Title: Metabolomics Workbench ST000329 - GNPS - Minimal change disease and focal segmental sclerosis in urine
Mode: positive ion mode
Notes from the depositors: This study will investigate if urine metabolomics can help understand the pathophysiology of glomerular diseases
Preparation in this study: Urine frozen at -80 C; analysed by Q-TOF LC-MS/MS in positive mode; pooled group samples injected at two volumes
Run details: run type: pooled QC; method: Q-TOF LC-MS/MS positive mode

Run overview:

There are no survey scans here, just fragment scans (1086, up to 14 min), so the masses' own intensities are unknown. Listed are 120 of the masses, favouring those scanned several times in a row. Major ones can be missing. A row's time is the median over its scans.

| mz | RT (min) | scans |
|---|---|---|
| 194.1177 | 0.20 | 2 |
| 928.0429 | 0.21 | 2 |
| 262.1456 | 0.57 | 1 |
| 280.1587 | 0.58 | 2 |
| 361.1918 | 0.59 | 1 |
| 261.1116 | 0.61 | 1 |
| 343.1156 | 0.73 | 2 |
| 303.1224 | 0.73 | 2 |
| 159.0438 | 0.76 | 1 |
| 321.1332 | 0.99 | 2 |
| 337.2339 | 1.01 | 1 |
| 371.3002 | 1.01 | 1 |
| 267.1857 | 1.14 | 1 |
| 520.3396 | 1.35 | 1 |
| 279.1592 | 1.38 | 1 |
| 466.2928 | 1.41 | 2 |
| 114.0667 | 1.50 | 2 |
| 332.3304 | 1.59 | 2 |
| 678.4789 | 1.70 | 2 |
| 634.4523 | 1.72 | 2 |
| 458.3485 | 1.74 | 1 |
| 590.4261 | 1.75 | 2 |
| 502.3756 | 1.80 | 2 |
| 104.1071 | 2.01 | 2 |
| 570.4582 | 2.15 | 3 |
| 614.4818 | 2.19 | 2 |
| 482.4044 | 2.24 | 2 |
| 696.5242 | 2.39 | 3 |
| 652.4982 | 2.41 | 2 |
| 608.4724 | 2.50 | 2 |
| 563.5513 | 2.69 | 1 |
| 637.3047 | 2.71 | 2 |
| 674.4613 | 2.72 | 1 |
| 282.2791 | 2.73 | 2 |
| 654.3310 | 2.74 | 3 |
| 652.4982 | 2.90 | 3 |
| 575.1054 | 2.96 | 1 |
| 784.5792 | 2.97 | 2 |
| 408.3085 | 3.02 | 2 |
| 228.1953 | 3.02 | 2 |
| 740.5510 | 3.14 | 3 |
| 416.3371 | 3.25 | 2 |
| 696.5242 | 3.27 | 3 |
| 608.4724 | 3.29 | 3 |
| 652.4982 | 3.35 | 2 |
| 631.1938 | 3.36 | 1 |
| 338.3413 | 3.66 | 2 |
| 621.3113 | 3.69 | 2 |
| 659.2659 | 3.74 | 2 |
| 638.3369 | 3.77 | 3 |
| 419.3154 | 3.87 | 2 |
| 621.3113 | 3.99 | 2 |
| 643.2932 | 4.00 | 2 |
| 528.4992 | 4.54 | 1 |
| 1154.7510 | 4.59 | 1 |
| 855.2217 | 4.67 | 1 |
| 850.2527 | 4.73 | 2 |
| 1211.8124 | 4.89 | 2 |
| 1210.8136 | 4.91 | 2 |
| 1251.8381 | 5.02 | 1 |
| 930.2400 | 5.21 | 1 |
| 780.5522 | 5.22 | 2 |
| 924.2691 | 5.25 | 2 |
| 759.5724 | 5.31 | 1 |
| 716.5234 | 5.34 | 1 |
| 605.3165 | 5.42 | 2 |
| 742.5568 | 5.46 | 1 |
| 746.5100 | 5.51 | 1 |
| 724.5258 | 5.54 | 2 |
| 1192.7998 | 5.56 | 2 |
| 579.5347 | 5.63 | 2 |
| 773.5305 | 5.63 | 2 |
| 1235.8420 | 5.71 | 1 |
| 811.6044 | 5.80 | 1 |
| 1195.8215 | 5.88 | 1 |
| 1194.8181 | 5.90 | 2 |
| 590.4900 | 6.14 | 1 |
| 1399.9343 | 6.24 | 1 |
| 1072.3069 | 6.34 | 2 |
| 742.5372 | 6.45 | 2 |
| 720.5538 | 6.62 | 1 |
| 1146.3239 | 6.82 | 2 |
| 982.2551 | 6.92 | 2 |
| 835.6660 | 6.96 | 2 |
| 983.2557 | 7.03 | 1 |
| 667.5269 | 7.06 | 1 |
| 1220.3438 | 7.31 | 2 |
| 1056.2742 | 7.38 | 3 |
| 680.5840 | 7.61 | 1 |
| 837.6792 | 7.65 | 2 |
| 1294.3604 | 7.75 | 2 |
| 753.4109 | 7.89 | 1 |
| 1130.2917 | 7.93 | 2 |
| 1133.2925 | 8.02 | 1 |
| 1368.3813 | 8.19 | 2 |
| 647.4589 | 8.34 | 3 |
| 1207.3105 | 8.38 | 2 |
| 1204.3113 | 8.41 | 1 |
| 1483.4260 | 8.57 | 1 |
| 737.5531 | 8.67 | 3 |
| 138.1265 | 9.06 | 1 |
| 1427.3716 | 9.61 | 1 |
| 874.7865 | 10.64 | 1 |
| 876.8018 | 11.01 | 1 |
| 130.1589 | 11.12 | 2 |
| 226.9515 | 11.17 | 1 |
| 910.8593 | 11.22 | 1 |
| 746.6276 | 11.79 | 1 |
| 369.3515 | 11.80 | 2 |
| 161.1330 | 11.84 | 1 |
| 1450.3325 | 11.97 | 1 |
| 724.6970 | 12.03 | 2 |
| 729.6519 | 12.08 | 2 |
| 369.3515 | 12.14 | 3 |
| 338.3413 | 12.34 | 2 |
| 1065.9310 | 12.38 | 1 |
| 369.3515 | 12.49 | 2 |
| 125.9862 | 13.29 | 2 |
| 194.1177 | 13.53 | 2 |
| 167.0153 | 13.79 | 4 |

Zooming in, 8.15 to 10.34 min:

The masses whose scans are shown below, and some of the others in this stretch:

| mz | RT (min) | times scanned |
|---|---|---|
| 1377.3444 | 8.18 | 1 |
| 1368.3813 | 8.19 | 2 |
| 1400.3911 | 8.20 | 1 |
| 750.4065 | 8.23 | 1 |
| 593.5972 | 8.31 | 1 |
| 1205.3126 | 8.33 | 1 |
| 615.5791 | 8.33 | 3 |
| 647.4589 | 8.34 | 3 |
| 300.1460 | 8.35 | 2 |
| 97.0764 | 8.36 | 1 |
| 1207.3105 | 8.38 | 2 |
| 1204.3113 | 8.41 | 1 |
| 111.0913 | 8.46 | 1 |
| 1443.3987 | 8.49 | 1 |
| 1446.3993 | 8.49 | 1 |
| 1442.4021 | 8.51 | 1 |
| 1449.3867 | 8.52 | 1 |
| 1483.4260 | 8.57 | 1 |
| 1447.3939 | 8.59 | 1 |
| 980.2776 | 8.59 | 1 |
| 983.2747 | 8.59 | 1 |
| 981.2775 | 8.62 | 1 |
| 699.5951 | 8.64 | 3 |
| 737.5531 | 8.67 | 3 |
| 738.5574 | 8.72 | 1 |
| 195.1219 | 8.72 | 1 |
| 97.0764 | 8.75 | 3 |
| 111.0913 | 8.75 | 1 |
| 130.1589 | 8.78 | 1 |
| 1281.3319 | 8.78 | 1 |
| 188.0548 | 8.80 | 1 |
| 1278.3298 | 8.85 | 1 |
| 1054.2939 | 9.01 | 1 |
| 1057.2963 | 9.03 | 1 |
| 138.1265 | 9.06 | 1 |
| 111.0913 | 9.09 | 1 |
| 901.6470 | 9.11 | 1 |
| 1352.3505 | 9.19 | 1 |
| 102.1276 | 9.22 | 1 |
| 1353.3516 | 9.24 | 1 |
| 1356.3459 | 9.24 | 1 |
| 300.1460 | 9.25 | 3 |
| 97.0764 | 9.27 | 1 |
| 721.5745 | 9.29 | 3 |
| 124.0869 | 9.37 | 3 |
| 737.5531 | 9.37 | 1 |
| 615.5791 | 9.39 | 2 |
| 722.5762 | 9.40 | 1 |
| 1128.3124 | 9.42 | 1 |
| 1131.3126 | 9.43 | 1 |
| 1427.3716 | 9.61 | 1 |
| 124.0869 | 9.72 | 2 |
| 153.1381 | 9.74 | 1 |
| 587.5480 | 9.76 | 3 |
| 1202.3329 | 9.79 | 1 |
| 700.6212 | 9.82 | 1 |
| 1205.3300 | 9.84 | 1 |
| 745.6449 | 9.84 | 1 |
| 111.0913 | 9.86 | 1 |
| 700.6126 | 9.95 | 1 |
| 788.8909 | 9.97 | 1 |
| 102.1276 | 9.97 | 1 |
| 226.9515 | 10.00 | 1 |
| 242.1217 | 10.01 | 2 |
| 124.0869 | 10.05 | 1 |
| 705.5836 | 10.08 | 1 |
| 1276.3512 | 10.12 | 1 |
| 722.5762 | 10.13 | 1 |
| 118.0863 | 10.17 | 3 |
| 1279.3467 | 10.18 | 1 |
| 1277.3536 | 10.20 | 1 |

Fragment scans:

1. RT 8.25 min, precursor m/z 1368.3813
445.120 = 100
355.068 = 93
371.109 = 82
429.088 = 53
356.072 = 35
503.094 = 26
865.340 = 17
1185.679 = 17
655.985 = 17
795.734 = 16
Likely siloxane background ion. A better scan would help confirm this. (p = 0.93)

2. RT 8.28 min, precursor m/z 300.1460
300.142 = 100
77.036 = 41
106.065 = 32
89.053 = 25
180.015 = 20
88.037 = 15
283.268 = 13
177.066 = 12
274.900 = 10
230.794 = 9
Unassigned.

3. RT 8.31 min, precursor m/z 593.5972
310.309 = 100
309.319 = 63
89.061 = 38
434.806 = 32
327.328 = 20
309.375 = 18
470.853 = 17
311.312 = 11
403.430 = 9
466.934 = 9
Ion C38H77N2O2+, likely [M+H]+ of C38H76N2O2; structure open.

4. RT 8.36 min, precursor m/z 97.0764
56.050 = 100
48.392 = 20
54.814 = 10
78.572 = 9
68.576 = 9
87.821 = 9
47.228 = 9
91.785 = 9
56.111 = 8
Ion formula C5H9N2+; adduct and structure open. A better scan would help confirm this.

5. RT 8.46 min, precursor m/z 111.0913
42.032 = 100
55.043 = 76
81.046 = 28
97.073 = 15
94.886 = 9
Ion formula C6H11N2+; adduct and structure open. Much of the strong signal is not assigned to this ion.

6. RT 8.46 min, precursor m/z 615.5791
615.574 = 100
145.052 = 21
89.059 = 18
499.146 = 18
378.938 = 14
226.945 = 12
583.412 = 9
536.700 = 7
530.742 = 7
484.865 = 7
Ion formula probably C38H76N2NaO2+. Another ion of the same compound would help confirm this.

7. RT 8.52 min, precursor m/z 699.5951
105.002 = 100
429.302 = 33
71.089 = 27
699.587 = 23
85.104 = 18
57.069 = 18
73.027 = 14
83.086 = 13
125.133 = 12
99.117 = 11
Ion formula probably C42H83O5S+. A better scan would help confirm this.

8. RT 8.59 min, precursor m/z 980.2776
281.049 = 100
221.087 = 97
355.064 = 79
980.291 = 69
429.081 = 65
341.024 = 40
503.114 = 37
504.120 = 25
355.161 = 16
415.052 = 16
Likely siloxane background ion. A better scan would help confirm this. (p = 0.93)

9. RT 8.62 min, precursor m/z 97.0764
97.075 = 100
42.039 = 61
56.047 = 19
Ion formula C5H9N2+; adduct and structure open. A better scan would help confirm this.

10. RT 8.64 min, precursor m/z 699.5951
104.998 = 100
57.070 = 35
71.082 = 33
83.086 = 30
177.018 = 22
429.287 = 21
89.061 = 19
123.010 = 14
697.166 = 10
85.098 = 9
Ion formula probably C42H83O5S+. A better scan would help confirm this.

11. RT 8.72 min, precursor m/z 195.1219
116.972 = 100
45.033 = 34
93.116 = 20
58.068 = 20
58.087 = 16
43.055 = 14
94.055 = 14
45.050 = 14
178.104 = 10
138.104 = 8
No annotation.

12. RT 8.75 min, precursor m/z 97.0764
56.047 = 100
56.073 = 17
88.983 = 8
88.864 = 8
Ion formula probably C5H9N2+. Much of the strong signal is not assigned to this ion.

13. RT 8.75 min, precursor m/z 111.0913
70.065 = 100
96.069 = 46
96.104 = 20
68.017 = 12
Ion formula C6H11N2+; adduct and structure open. (p = 0.98).
Fragment ions:
  70.065: C4H8N+ (C2H3N lost)

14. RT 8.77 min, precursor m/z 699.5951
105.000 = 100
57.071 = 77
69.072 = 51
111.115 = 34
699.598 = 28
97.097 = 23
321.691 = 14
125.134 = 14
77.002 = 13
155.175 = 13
Not annotated.

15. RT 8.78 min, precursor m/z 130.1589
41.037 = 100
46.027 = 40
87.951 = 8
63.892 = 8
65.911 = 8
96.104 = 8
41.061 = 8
Ion formula probably C8H20N+. (p = 0.89). Likely class: Organonitrogen compounds.
Fragment ions:
  41.037: C3H5+

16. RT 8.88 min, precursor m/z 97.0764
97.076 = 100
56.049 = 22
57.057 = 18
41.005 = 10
Ion formula C5H9N2+; adduct and structure open. (p = 0.98).
Fragment ions:
  97.076: C5H9N2+ (precursor)
  56.049: C3H6N+ (C2H3N lost)

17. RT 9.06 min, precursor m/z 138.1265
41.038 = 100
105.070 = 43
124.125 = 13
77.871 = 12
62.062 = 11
No confident match or formula.

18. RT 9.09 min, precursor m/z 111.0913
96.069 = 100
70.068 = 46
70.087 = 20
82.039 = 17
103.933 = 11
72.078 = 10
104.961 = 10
Ion formula probably C6H11N2+.

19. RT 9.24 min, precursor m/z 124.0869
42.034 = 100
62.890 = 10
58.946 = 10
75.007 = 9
Ion C6H10N3+, likely [M+H]+ of C6H9N3; structure open. (p = 0.83).
Fragment ions:
  42.034: C2H4N+ (C4H6N2 lost)

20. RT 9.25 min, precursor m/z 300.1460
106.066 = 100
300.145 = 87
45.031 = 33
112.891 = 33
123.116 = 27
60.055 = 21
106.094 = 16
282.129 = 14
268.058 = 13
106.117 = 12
Unassigned.

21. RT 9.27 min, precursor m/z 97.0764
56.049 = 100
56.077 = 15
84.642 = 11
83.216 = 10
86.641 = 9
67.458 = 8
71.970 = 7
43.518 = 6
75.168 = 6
Ion formula C5H9N2+; adduct and structure open. (p = 0.96).
Fragment ions:
  56.049: C3H6N+ (C2H3N lost)

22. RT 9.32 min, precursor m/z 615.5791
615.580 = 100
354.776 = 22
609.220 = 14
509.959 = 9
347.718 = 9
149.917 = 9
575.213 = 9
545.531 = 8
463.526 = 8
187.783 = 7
Likely inorganic or metal-containing ion. (p = 0.65)

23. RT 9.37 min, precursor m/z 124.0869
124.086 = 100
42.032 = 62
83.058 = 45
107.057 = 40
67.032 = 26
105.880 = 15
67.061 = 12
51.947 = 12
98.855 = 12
Ion formula C6H10N3+; adduct and structure open. A better scan would help confirm this.

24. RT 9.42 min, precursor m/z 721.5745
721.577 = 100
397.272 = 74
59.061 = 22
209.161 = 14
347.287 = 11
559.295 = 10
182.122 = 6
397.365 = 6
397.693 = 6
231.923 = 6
Not annotated.

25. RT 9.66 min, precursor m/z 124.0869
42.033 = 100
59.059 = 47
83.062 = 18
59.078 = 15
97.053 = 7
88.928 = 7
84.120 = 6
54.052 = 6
[M+H]+ of C6H9N3; best candidate, uncertain: 3,3'-Iminobispropanenitrile, N#CCCNCCC#N. (p = 0.69). Likely class: Organonitrogen compounds.
Chance of each structure for C6H9N3 [M+H]+:
  69% 3,3'-Iminobispropanenitrile, N#CCCNCCC#N
  3% 2,5-dimethylpyrimidin-4-amine, Cc1ncc(C)c(N)n1
  28% none of these
Fragment ions:
  59.059: C2H7N2+ (C4H3N lost)
  42.033: C2H4N+ (C4H6N2 lost)

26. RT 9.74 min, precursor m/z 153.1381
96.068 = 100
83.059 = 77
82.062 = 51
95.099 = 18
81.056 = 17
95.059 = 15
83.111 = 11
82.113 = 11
Ion formula probably C9H17N2+. (p = 0.79).
Fragment ions:
  95.059: C5H7N2+ (C4H10 lost)
  83.059: C4H7N2+ (C5H10 lost)

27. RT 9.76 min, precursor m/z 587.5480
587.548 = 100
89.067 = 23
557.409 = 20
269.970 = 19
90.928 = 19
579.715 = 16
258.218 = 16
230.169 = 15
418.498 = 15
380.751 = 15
Ion formula probably C36H72N2NaO2+. Another ion of the same compound would help confirm this. Much of the strong signal is not assigned to this ion.

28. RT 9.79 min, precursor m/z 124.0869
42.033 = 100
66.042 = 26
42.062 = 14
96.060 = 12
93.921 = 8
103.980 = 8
Ion formula probably C6H10N3+.

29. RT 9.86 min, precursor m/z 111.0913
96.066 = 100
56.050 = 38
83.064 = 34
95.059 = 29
Ion formula C6H11N2+; adduct and structure open. Much of the strong signal is not assigned to this ion.

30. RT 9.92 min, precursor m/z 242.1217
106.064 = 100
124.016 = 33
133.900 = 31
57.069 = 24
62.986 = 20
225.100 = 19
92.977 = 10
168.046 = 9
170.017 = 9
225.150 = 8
Not annotated.

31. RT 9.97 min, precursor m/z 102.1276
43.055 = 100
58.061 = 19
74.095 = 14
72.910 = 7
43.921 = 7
Ion formula C6H16N+; adduct and structure open.

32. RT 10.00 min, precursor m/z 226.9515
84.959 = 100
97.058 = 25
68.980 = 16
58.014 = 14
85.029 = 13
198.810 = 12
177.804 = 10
Likely salt cluster ion. (p = 0.65)

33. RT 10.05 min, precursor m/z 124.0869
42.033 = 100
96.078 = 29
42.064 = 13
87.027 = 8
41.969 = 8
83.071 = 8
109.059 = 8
Ion formula probably C6H10N3+. (p = 0.87).
Fragment ions:
  42.033: C2H4N+ (C4H6N2 lost)

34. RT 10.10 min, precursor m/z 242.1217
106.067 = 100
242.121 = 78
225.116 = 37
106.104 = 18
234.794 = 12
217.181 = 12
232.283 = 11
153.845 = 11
Candidate ion formulas, none certain: C12H20NO2S+, score 0.36.

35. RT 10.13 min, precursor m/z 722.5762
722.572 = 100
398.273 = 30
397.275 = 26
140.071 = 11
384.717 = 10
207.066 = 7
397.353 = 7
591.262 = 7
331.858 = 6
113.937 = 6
Not annotated.

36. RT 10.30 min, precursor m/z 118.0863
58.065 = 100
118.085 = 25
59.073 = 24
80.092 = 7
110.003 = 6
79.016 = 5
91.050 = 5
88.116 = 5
Ion formula C5H12NO2+; adduct and structure open. (p = 1.00).
Fragment ions:
  118.085: C5H12NO2+ (precursor)
  58.065: C3H8N+ (C2H4O2 lost)

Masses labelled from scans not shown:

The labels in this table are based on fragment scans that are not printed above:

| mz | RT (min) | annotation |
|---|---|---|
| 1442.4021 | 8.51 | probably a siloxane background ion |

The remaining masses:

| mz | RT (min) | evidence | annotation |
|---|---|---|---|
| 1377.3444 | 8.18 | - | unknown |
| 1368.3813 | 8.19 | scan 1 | probably a siloxane background ion |
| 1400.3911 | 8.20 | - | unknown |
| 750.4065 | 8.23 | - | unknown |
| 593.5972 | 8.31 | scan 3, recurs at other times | probably C38H76N2O2 [M+H]+ (perhaps background, or a peak's tail) |
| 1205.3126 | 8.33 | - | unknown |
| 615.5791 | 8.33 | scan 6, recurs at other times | tentatively C38H76N2NaO2+ (perhaps background, or a peak's tail) |
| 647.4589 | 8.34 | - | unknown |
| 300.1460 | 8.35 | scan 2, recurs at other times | unknown (perhaps background, or a peak's tail) |
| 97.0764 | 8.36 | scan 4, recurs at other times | probably C5H9N2+ (perhaps background, or a peak's tail) |
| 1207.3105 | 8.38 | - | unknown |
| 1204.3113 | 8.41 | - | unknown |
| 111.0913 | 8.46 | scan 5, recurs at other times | probably C6H11N2+ (the spectrum may be mixed) (perhaps background, or a peak's tail) |
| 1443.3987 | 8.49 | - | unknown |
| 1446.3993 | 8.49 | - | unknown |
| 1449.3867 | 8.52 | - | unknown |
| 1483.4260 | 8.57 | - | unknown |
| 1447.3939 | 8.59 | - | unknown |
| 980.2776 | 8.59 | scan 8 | probably a siloxane background ion |
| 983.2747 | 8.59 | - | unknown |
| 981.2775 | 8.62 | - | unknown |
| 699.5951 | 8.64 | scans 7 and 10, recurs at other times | tentatively C42H83O5S+ (perhaps background, or a peak's tail) |
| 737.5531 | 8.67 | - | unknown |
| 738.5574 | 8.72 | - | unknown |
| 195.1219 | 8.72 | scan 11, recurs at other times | unknown (perhaps background, or a peak's tail) |
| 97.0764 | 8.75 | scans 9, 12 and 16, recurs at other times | probably C5H9N2+ (perhaps background, or a peak's tail) |
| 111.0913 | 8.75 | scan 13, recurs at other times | C6H11N2+ (perhaps background, or a peak's tail) |
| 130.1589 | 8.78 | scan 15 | tentatively C8H20N+ |
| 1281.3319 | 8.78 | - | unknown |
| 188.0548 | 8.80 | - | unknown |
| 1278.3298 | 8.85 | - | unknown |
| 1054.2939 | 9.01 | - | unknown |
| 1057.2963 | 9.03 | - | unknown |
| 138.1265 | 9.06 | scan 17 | unknown |
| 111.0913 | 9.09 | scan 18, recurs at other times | tentatively C6H11N2+ (perhaps background, or a peak's tail) |
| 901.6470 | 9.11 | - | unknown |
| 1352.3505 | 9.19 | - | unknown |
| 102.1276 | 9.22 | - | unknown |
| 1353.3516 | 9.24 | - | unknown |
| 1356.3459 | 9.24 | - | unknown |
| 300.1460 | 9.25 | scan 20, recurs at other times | unknown (perhaps background, or a peak's tail) |
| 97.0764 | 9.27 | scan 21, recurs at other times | C5H9N2+ (perhaps background, or a peak's tail) |
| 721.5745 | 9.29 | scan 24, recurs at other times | unknown (perhaps background, or a peak's tail) |
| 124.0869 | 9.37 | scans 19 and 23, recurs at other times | probably C6H9N3 [M+H]+ (perhaps background, or a peak's tail) |
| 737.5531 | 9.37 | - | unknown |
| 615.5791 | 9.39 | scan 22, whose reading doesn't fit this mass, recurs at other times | unknown (perhaps background, or a peak's tail) |
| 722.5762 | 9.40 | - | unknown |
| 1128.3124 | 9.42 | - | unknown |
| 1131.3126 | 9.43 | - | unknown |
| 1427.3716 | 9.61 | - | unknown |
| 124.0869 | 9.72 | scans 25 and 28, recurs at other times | tentatively 3,3'-Iminobispropanenitrile, C6H9N3 [M+H]+ (perhaps background, or a peak's tail) |
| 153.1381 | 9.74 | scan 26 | tentatively C9H17N2+ |
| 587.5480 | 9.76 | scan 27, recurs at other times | tentatively C36H72N2NaO2+ (the spectrum may be mixed) (perhaps background, or a peak's tail) |
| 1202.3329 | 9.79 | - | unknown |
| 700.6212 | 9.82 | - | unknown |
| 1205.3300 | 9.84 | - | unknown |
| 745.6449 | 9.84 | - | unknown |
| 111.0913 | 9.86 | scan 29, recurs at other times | probably C6H11N2+ (the spectrum may be mixed) (perhaps background, or a peak's tail) |
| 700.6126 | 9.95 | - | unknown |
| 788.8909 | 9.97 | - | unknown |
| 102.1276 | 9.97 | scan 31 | probably C6H16N+ |
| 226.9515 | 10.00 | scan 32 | probably a salt cluster ion |
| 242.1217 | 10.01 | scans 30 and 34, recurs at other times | unknown (perhaps background, or a peak's tail) |
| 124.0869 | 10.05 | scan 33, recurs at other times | tentatively C6H10N3+ (perhaps background, or a peak's tail) |
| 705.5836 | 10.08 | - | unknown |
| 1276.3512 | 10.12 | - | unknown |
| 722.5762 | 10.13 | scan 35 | unknown |
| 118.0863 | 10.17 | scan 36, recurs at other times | C5H12NO2+ (perhaps background, or a peak's tail) |
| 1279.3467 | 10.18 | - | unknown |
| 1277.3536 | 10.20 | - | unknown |